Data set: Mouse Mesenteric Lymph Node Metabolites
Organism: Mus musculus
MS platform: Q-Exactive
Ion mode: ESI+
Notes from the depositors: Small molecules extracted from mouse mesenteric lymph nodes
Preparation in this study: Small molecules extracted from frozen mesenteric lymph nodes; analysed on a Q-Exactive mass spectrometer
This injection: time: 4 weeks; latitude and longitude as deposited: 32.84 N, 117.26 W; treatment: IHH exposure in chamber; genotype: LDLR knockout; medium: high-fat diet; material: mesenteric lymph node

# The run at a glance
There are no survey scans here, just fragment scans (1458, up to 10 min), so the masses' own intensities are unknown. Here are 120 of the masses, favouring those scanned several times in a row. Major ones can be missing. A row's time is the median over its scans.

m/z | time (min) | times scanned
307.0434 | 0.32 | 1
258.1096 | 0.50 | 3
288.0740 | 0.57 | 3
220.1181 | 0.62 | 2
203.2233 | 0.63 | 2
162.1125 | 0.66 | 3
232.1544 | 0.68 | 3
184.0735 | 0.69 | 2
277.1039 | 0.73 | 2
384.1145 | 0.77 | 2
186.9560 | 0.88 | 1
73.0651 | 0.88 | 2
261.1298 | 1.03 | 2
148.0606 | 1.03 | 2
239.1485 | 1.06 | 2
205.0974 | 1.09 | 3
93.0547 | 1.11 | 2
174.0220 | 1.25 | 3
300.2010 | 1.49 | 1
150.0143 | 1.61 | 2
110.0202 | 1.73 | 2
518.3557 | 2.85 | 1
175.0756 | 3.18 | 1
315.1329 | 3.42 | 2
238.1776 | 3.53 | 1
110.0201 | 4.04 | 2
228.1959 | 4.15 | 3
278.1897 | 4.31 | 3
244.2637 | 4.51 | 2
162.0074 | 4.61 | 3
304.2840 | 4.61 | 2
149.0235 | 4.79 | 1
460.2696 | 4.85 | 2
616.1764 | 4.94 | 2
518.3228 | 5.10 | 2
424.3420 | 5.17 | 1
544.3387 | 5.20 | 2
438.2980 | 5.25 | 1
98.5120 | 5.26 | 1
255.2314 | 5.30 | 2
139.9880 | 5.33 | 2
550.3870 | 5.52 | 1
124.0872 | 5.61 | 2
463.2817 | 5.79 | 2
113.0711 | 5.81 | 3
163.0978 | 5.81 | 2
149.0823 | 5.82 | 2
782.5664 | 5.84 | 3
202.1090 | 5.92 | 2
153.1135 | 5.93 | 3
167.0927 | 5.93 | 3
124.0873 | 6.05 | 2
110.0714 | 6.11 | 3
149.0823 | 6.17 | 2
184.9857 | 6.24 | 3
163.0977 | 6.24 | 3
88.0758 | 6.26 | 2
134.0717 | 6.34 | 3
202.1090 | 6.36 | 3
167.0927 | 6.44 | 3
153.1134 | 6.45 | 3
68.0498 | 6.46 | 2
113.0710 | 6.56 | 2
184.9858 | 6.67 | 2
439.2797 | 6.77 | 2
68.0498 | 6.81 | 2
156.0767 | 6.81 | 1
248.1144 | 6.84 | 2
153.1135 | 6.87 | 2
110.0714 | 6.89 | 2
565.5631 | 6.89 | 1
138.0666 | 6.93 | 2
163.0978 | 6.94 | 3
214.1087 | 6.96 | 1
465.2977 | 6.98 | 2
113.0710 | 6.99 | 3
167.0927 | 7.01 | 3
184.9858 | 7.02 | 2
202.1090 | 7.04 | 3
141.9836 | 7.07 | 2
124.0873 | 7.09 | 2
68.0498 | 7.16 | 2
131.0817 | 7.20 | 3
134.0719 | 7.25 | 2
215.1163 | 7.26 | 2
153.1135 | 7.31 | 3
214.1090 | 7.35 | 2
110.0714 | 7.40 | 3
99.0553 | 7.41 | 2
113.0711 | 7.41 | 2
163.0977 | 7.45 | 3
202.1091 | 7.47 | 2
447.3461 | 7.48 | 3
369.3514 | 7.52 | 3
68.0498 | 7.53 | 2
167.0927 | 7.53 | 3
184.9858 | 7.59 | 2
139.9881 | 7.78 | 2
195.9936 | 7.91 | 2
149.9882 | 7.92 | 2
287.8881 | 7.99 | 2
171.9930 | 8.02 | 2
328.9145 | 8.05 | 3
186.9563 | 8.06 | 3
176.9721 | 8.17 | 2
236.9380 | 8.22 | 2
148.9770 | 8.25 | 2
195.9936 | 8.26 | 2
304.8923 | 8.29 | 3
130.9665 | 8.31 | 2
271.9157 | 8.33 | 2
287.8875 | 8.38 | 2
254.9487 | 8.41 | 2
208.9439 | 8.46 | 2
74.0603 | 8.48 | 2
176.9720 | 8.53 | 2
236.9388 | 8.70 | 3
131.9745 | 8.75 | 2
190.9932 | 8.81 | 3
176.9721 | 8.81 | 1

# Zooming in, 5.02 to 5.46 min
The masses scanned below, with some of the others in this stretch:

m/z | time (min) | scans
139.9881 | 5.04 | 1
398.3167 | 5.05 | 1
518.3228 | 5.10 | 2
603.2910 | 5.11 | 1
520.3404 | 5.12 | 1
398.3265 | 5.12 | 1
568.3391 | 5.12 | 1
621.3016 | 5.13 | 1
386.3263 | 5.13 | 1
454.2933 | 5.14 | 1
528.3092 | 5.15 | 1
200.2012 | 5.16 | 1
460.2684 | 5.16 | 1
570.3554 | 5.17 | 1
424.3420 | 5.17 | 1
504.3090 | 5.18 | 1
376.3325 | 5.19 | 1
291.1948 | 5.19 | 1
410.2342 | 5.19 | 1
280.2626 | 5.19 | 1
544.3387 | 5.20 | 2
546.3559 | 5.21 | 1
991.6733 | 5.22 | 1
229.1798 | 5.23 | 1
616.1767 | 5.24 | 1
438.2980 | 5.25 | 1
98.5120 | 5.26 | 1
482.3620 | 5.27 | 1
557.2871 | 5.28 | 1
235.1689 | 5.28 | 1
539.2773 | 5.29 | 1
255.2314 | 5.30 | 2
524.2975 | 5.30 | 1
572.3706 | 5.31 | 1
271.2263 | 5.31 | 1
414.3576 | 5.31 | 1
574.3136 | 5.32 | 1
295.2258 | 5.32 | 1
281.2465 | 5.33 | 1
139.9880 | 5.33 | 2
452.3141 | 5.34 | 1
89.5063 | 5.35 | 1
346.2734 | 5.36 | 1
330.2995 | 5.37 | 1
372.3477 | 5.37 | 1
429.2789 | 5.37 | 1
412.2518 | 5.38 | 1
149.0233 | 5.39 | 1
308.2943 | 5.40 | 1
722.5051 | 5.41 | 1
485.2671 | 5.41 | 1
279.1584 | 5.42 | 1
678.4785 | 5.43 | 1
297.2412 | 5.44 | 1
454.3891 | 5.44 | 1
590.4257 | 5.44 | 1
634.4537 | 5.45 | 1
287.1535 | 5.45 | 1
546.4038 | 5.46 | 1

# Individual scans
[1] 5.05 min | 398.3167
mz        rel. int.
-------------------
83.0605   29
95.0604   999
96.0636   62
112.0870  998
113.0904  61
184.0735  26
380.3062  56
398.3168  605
Likely formula C25H39N3O ([M+H]+, ion C25H40N3O+). Class: Fatty Acyls.
Annotated peaks: 95.0604 C5H7N2+ | 112.0870 C5H10N3+ | 380.3062 C25H38N3+ loss of H2O | 398.3168 precursor

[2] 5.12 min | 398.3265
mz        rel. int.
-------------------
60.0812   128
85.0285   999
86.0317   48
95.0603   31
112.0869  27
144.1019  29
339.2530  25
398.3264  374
acylcarnitine; CAR 16:1; C23H43NO4; [M+H]+.
Annotated peaks: 60.0812 C3H10N+ | 85.0285 C4H5O2+ | 398.3264 precursor

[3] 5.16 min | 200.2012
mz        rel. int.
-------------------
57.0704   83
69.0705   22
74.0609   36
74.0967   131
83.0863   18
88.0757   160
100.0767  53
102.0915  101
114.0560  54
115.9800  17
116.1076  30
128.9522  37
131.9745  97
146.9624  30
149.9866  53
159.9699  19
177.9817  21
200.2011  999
Likely formula C12H25NO ([M+H]+, ion C12H26NO+).
Annotated peaks: 57.0704 C4H9+ loss of C8H17NO | 69.0705 C5H9+ loss of C7H17NO | 74.0609 C3H8NO+ loss of C9H18 | 74.0967 C4H12N+ loss of C8H14O | 83.0863 C6H11+ loss of C6H15NO | 88.0757 C4H10NO+ loss of C8H16 | 100.0767 C5H10NO+ loss of C7H16 | 102.0915 C5H12NO+ loss of C7H14 | 116.1076 C6H14NO+ loss of C6H12 | 200.2011 precursor

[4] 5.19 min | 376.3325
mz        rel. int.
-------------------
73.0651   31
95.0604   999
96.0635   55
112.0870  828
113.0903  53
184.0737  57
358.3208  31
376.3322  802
Likely formula C23H41N3O ([M+H]+, ion C23H42N3O+). Class: Fatty Acyls.
Annotated peaks: 95.0604 C5H7N2+ | 112.0870 C5H10N3+ | 376.3322 precursor

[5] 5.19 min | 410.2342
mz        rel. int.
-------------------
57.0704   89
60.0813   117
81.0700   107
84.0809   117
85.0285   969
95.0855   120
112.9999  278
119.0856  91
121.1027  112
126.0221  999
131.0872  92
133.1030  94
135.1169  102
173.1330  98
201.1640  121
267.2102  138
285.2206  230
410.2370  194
C22H35NO4S, [M+H]+: FA 20:5 amide of taurine or an isomer (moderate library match). Compound class: N-acyl amide.
Annotated peaks: 81.0700 C6H9+ | 95.0855 C7H11+ | 119.0856 C9H11+ | 126.0221 C2H8NO3S+ | 135.1169 C10H15+ | 173.1330 C13H17+ | 201.1640 C15H21+ | 267.2102 C20H27+ | 285.2206 C20H29O+ loss of C2H7NO3S | 410.2370 precursor

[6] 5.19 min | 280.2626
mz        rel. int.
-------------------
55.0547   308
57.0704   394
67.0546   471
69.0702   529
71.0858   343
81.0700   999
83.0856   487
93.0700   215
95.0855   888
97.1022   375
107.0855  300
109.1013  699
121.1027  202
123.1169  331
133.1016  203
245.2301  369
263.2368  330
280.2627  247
Ion formula C18H34NO+; adduct and structure open. Class: Fatty Acyls.
Annotated peaks: 55.0547 C4H7+ | 57.0704 C4H9+ | 67.0546 C5H7+ | 69.0702 C5H9+ | 71.0858 C5H11+ | 81.0700 C6H9+ loss of C12H25NO | 83.0856 C6H11+ loss of C12H23NO | 93.0700 C7H9+ loss of C11H25NO | 95.0855 C7H11+ loss of C11H23NO | 97.1022 C7H13+ loss of C11H21NO | 107.0855 C8H11+ loss of C10H23NO | 109.1013 C8H13+ loss of C10H21NO | 123.1169 C9H15+ loss of C9H19NO | 133.1016 C10H13+ | 263.2368 C18H31O+ loss of NH3 | 280.2627 precursor

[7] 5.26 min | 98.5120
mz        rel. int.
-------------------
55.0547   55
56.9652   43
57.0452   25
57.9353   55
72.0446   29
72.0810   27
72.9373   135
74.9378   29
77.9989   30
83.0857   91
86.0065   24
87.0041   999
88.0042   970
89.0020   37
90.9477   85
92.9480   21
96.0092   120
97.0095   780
Formula: undetermined. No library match.

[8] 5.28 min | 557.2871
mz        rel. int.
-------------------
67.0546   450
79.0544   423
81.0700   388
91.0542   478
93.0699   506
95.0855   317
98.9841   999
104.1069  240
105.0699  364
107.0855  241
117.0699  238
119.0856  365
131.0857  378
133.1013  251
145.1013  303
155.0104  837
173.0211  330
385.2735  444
Tentatively the lipid LPG 22:6 (C28H45O9P, [M+H]+).
Annotated peaks: 67.0546 C5H7+ | 79.0544 C6H7+ | 81.0700 C6H9+ | 91.0542 C7H7+ | 93.0699 C7H9+ | 95.0855 C7H11+ | 98.9841 H4O4P+ | 105.0699 C8H9+ | 107.0855 C8H11+ | 117.0699 C9H9+ | 119.0856 C9H11+ | 131.0857 C10H11+ | 133.1013 C10H13+ | 145.1013 C11H13+ | 155.0104 C3H8O5P+ | 173.0211 C3H10O6P+

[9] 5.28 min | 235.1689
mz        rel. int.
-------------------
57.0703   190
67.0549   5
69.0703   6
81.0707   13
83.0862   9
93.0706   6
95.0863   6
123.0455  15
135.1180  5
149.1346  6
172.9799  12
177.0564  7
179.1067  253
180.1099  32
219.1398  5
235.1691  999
[M+H]+ of C15H22O2, probably 3,5-Ditert-butyl-4-hydroxybenzaldehyde, CC(C)(C)c1cc(C=O)cc(C(C)(C)C)c1O.
Annotated peaks: 57.0703 C4H9+ from *C(C)(C)C | 81.0707 C6H9+ loss of C9H14O2 | 179.1067 C11H15O2+ from *c1cc(C=O)cc(C(C)(C)C)c1O | 235.1691 precursor
Structure candidates for C15H22O2 [M+H]+, most likely first: 3,5-Ditert-butyl-4-hydroxybenzaldehyde, CC(C)(C)c1cc(C=O)cc(C(C)(C)C)c1O, p=0.87 | 3,5-Di-tert-butylsalicylaldehyde, CC(C)(C)c1cc(C=O)c(O)c(C(C)(C)C)c1, p=0.06 | something else, p=0.07

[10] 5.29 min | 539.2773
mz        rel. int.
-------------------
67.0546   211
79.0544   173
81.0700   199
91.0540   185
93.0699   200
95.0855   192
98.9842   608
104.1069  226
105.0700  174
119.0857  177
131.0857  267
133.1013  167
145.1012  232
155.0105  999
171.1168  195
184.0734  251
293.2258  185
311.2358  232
Comes out with scan 8, and the two masses fit one molecule, C28H45O9P, as [M+H]+ there and [M+H-H2O]+ here. Tentatively the lipid LPG 22:6 (C28H45O9P, [M+H-H2O]+). Another ion of the same compound would help confirm this.
Annotated peaks: 67.0546 C5H7+ | 79.0544 C6H7+ | 81.0700 C6H9+ | 91.0540 C7H7+ | 93.0699 C7H9+ | 95.0855 C7H11+ | 98.9842 H4O4P+ | 105.0700 C8H9+ | 119.0857 C9H11+ | 131.0857 C10H11+ | 133.1013 C10H13+ | 145.1012 C11H13+ | 155.0105 C3H8O5P+ | 171.1168 C13H15+

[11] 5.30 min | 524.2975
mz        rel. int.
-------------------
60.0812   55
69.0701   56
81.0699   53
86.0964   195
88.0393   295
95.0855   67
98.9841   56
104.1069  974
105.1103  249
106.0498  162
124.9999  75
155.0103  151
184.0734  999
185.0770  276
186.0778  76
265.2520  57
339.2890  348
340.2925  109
Likely the lipid LPS 18:1 (C24H46NO9P, [M+H]+).
Annotated peaks: 60.0812 C3H10N+ | 69.0701 C5H9+ | 81.0699 C6H9+ | 86.0964 C5H12N+ | 88.0393 C3H6NO2+ | 95.0855 C7H11+ | 98.9841 H4O4P+ | 104.1069 C5H14NO+ | 106.0498 C3H8NO3+ | 124.9999 C2H6O4P+ | 155.0103 C3H8O5P+ | 184.0734 C5H15NO4P+ | 265.2520 C18H33O+ | 339.2890 C21H39O3+ loss of C3H8NO6P

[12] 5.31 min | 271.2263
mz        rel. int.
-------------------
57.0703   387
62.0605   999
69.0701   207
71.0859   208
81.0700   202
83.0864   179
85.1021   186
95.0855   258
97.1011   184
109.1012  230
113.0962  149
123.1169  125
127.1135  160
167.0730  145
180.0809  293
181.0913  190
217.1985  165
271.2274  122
Likely formula C16H30O3 ([M+H]+, ion C16H31O3+). Class: Fatty Acyls.
Annotated peaks: 57.0703 C4H9+ | 69.0701 C5H9+ | 71.0859 C5H11+ | 81.0700 C6H9+ loss of C10H22O3 | 83.0864 C6H11+ loss of C10H20O3 | 85.1021 C6H13+ loss of C10H18O3 | 95.0855 C7H11+ loss of C9H20O3 | 97.1011 C7H13+ loss of C9H18O3 | 109.1012 C8H13+ loss of C8H18O3 | 113.0962 C7H13O+ loss of C9H18O2 | 123.1169 C9H15+ loss of C7H16O3 | 271.2274 precursor

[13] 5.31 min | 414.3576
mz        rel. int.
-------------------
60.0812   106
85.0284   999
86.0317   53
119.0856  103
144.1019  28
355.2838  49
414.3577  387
acylcarnitine; CAR 17:0; C24H47NO4; [M+H]+.
Annotated peaks: 60.0812 C3H10N+ | 85.0284 C4H5O2+ | 119.0856 C9H11+ | 355.2838 C21H39O4+ loss of C3H9N | 414.3577 precursor

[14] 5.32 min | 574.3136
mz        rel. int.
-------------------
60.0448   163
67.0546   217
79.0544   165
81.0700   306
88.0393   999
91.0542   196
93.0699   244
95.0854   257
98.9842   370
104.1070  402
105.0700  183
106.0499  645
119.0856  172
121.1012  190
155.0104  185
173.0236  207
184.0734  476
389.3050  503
Tentatively the lipid LPS 22:4 (C28H48NO9P, [M+H]+).
Annotated peaks: 60.0448 C2H6NO+ | 67.0546 C5H7+ | 79.0544 C6H7+ | 81.0700 C6H9+ | 88.0393 C3H6NO2+ | 91.0542 C7H7+ | 93.0699 C7H9+ | 95.0854 C7H11+ | 98.9842 H4O4P+ | 104.1070 C5H14NO+ | 105.0700 C8H9+ | 106.0499 C3H8NO3+ | 119.0856 C9H11+ | 121.1012 C9H13+ | 155.0104 C3H8O5P+ | 184.0734 C5H15NO4P+ | 389.3050 C25H41O3+ loss of C3H8NO6P

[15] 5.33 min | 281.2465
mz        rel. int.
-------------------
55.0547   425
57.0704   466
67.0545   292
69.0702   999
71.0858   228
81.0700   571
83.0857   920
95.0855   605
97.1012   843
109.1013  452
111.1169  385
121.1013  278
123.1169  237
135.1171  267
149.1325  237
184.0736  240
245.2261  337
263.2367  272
C18H32O2, seen as [M+H]+: FA 18:2. Compound class: fatty acid.
Annotated peaks: 57.0704 C4H9+ | 67.0545 C5H7+ | 69.0702 C5H9+ | 71.0858 C5H11+ | 81.0700 C6H9+ | 83.0857 C6H11+ loss of C12H22O2 | 95.0855 C7H11+ loss of C11H22O2 | 97.1012 C7H13+ loss of C11H20O2 | 109.1013 C8H13+ loss of C10H20O2 | 111.1169 C8H15+ loss of C10H18O2 | 121.1013 C9H13+ loss of C9H20O2 | 123.1169 C9H15+ loss of C9H18O2 | 135.1171 C10H15+ loss of C8H18O2 | 149.1325 C11H17+ loss of C7H16O2 | 245.2261 C18H29+ loss of 2 H2O | 263.2367 C18H31O+ loss of H2O

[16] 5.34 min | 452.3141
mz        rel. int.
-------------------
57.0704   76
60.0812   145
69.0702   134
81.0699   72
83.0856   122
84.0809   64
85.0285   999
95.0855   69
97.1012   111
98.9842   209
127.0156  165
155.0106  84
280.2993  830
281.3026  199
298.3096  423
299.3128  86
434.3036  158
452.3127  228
Comes out with scan 13, and the two masses fit one molecule, C24H47NO4, as [M+H]+ there and [M+K]+ here. Likely the lipid CAR 17:0 (C24H47NO4, [M+K]+). Another ion of the same compound would help confirm this.
Annotated peaks: 57.0704 C4H9+ | 60.0812 C3H10N+ | 69.0702 C5H9+ | 81.0699 C6H9+ | 83.0856 C6H11+ | 84.0809 C5H10N+ | 85.0285 C4H5O2+ | 95.0855 C7H11+ | 97.1012 C7H13+ | 98.9842 C2H4KO2+ | 127.0156 C4H8KO2+ | 155.0106 C5H8KO3+ | 280.2993 C19H38N+ loss of C5H9KO4 | 298.3096 C19H40NO+ loss of C5H7KO3 | 434.3036 C24H45KNO3+ loss of H2O | 452.3127 precursor

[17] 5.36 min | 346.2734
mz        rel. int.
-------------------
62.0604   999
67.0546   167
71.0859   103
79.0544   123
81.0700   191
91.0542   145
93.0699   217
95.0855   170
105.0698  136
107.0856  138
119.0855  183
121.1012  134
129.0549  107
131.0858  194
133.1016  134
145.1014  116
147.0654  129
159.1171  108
N-acylethanolamine; NAE 20:5; C22H35NO2; [M+H]+. The chain is known only by its carbons and double bonds.
Annotated peaks: 62.0604 C2H8NO+ | 67.0546 C5H7+ | 71.0859 C5H11+ | 79.0544 C6H7+ | 81.0700 C6H9+ | 91.0542 C7H7+ | 93.0699 C7H9+ | 95.0855 C7H11+ | 105.0698 C8H9+ | 107.0856 C8H11+ | 119.0855 C9H11+ | 121.1012 C9H13+ | 131.0858 C10H11+ | 133.1016 C10H13+ | 145.1014 C11H13+ | 159.1171 C12H15+ loss of C10H21NO2

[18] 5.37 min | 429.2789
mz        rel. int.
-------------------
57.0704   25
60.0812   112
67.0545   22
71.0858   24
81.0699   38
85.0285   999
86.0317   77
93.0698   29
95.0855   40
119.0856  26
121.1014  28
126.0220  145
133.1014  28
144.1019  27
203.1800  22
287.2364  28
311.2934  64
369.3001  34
Best ion formula, uncertain: C22H41N2O4S+. Another ion of the same compound would help confirm this.
Annotated peaks: 60.0812 C3H10N+ | 85.0285 C4H5O2+ | 95.0855 C7H11+ | 126.0220 C2H8NO3S+ | 311.2934 C20H39O2+ loss of C2H2N2O2S

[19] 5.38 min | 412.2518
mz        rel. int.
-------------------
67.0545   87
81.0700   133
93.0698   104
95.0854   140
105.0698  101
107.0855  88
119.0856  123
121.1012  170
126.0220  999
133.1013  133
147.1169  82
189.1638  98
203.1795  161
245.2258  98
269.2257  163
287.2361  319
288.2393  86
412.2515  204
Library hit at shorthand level: FA 20:4 amide of taurine | C22H37NO4S | [M+H]+.
Annotated peaks: 67.0545 C5H7+ | 81.0700 C6H9+ | 93.0698 C7H9+ | 95.0854 C7H11+ | 105.0698 C8H9+ | 107.0855 C8H11+ | 119.0856 C9H11+ | 121.1012 C9H13+ | 126.0220 C2H8NO3S+ | 133.1013 C10H13+ | 147.1169 C11H15+ | 189.1638 C14H21+ | 203.1795 C15H23+ | 245.2258 C18H29+ loss of C4H9NO4S | 269.2257 C20H29+ | 287.2361 C20H31O+ loss of C2H7NO3S | 412.2515 precursor

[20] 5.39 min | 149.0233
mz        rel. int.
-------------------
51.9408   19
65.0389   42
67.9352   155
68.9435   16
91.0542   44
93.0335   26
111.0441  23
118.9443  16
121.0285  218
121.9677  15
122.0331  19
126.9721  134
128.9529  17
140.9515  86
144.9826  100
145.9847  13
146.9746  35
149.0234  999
Ion formula C8H5O3+; adduct and structure open. May be an in-source fragment.

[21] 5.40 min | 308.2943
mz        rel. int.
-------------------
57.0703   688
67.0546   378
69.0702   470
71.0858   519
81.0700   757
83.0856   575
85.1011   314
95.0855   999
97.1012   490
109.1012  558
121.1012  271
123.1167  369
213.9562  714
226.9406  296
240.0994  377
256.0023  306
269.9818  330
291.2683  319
Ion formula C20H38NO+; adduct and structure open.
Annotated peaks: 57.0703 C4H9+ | 67.0546 C5H7+ | 69.0702 C5H9+ | 71.0858 C5H11+ | 81.0700 C6H9+ | 83.0856 C6H11+ | 85.1011 C6H13+ | 95.0855 C7H11+ | 97.1012 C7H13+ | 109.1012 C8H13+ loss of C12H25NO | 121.1012 C9H13+ loss of C11H25NO | 123.1167 C9H15+ loss of C11H23NO | 291.2683 C20H35O+ loss of NH3

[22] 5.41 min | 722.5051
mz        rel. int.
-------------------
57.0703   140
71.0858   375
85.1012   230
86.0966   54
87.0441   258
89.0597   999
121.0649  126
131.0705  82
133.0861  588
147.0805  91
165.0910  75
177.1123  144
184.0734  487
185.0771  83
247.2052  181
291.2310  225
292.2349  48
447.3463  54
Low-mass fragments fit 89.0597 C4H9O2+, 87.0441 C4H7O2+, 86.0966 C5H12N+, 85.1012 C6H13+, 71.0858 C5H11+, 57.0703 C4H9+. Often a marker: 89.0597 (polyethylene glycol unit); isomers are possible. Formula: undetermined. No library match.

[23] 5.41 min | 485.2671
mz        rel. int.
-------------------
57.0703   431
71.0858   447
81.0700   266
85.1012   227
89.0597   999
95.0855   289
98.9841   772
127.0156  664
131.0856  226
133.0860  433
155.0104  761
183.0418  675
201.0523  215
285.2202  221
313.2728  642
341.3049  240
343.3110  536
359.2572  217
Tentatively CCC=CCC=CCC=CCC=CCC=CCCCC(=O)OCC(O)COP(=O)(O)OCC or a related isomer (C25H41O7P, [M+H]+).
Annotated peaks: 57.0703 C4H9+ | 71.0858 C5H11+ | 81.0700 C6H9+ | 85.1012 C6H13+ | 95.0855 C7H11+ | 98.9841 H4O4P+ | 127.0156 C2H8O4P+ | 131.0856 C10H11+ | 155.0104 C3H8O5P+ | 183.0418 C5H12O5P+ | 201.0523 C5H14O6P+ | 285.2202 C20H29O+ | 313.2728 C19H37O3+ loss of C6H5O4P | 359.2572 C23H35O3+ loss of C2H7O4P

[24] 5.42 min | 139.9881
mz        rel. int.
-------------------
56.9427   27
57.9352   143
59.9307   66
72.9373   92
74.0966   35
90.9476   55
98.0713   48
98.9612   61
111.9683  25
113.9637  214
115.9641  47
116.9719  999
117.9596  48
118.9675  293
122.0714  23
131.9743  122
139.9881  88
Likely inorganic or metal-containing ion.

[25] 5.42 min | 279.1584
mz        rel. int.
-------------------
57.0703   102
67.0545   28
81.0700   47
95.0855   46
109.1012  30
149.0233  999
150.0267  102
Tentatively Dibutyl phthalate, CCCCOC(=O)c1ccccc1C(=O)OCCCC or a related isomer (C16H22O4, [M+H]+). Class: Benzene and substituted derivatives.
Annotated peaks: 57.0703 C4H9+ | 81.0700 C6H9+ loss of C10H14O4 | 95.0855 C7H11+ loss of C9H12O4 | 149.0233 C8H5O3+ loss of C8H18O

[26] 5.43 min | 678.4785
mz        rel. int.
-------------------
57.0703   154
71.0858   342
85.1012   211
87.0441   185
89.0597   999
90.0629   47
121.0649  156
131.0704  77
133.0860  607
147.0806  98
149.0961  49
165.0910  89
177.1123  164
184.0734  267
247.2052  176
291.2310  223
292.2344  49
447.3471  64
Likely formula C35H64O11 ([M+NH4]+, ion C35H68NO11+). Class: Phenol ethers.
Annotated peaks: 57.0703 C4H9+ | 71.0858 C5H11+ | 85.1012 C6H13+ | 87.0441 C4H7O2+ | 89.0597 C4H9O2+ | 121.0649 C8H9O+ | 131.0704 C6H11O3+ | 133.0860 C6H13O3+ | 147.0806 C10H11O+ | 149.0961 C10H13O+ | 165.0910 C10H13O2+ | 177.1123 C8H17O4+ | 247.2052 C17H27O+ | 291.2310 C19H31O2+
Structure candidates for C35H64O11 [M+NH4]+, most likely first: CCCCCCCCCc1ccc(OCCOCCOCCOCCOCCOCCOCCOCCOCCOCCO)cc1, p=0.29 | CCCCCCC(C)(C)c1ccc(OCCOCCOCCOCCOCCOCCOCCOCCOCCOCCO)cc1, p=0.14 | CC(C)C(C)CC(C)(C)c1ccc(OCCOCCOCCOCCOCCOCCOCCOCCOCCOCCO)cc1, p=0.06 | CC(C)CCCCCCc1ccc(OCCOCCOCCOCCOCCOCCOCCOCCOCCOCCO)cc1, p=0.03 | something else, p=0.48

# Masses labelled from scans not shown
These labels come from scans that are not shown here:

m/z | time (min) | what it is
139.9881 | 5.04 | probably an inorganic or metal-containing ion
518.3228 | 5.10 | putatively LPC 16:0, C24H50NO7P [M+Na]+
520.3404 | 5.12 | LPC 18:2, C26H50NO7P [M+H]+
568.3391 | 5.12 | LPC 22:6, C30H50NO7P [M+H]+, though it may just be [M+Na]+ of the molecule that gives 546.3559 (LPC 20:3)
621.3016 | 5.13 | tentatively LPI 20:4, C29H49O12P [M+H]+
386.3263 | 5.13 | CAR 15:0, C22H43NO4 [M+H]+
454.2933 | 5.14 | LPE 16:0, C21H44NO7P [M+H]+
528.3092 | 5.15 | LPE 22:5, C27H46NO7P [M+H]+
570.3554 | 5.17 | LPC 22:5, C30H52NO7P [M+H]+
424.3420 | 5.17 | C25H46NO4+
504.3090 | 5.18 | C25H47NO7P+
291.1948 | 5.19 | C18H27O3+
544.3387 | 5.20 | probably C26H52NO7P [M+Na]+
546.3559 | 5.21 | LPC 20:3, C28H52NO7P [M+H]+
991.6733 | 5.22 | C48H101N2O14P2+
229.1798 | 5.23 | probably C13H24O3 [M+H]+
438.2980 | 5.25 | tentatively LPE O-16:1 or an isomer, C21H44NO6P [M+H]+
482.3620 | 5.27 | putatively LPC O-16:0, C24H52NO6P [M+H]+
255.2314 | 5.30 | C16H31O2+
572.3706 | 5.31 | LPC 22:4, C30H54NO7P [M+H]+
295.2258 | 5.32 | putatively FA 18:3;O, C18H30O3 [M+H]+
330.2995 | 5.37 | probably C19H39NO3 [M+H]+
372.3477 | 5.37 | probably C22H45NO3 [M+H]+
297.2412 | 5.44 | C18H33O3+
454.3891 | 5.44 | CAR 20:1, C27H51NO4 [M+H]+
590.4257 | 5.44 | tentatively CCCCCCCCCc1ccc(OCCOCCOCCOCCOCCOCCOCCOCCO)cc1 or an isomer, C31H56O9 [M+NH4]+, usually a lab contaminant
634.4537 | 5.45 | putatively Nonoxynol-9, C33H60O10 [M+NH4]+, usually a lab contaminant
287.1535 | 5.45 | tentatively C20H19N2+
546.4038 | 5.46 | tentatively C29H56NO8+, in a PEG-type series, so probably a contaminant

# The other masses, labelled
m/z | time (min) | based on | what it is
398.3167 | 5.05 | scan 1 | probably C25H39N3O [M+H]+
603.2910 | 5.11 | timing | probably [M+H-H2O]+ of the molecule that gives 621.3016 (tentatively LPI 20:4)
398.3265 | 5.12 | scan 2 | CAR 16:1, C23H43NO4 [M+H]+
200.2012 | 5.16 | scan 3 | probably C12H25NO [M+H]+
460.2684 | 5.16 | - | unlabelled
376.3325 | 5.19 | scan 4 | probably C23H41N3O [M+H]+
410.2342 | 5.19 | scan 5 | tentatively FA 20:5 amide of taurine or an isomer, C22H35NO4S [M+H]+
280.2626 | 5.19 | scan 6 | C18H34NO+
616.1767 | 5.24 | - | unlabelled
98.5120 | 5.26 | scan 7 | unlabelled
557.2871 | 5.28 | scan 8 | tentatively LPG 22:6, C28H45O9P [M+H]+
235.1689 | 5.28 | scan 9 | likely 3,5-Ditert-butyl-4-hydroxybenzaldehyde, C15H22O2 [M+H]+, usually a lab contaminant
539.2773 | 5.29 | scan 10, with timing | probably [M+H-H2O]+ of the molecule that gives 557.2871 (tentatively LPG 22:6)
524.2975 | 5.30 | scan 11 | likely LPS 18:1, C24H46NO9P [M+H]+
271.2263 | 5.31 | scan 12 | probably C16H30O3 [M+H]+
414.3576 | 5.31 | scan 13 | CAR 17:0, C24H47NO4 [M+H]+
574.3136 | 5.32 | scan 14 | tentatively LPS 22:4, C28H48NO9P [M+H]+
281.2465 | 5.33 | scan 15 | putatively FA 18:2, C18H32O2 [M+H]+
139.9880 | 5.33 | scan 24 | probably an inorganic or metal-containing ion
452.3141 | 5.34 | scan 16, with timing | probably [M+K]+ of the molecule that gives 414.3576 (CAR 17:0)
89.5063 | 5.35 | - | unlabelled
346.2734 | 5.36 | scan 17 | NAE 20:5, C22H35NO2 [M+H]+
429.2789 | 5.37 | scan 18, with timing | probably [M+NH4]+ of the molecule that gives 412.2518 (putatively FA 20:4 amide of taurine)
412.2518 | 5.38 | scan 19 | putatively FA 20:4 amide of taurine, C22H37NO4S [M+H]+
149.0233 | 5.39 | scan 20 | probably C8H5O3+
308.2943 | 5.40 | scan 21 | C20H38NO+
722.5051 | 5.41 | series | probably an ethoxylated polymer, one of a series with steps of C2H4O
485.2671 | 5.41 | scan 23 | tentatively CCC=CCC=CCC=CCC=CCC=CCCCC(=O)OCC(O)COP(=O)(O)OCC or an isomer, C25H41O7P [M+H]+
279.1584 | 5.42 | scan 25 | tentatively Dibutyl phthalate or an isomer, C16H22O4 [M+H]+, usually a lab contaminant
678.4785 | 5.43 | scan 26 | probably C35H64O11 [M+NH4]+, in a PEG-type series, so probably a contaminant

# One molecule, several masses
- At 5.13 min, 2 masses probably come from one molecule, tentatively LPI 20:4 (C29H49O12P): 621.3016 [M+H]+ and 603.2910 [M+H-H2O]+.
- At 5.28 min, 2 masses probably come from one molecule, tentatively LPG 22:6 (C28H45O9P): 557.2871 [M+H]+ and 539.2773 [M+H-H2O]+.
- At 5.31 min, 2 masses probably come from one molecule, CAR 17:0 (C24H47NO4): 414.3576 [M+H]+ and 452.3141 [M+K]+.
- At 5.38 min, 2 masses probably come from one molecule, putatively FA 20:4 amide of taurine (C22H37NO4S): 412.2518 [M+H]+ and 429.2789 [M+NH4]+.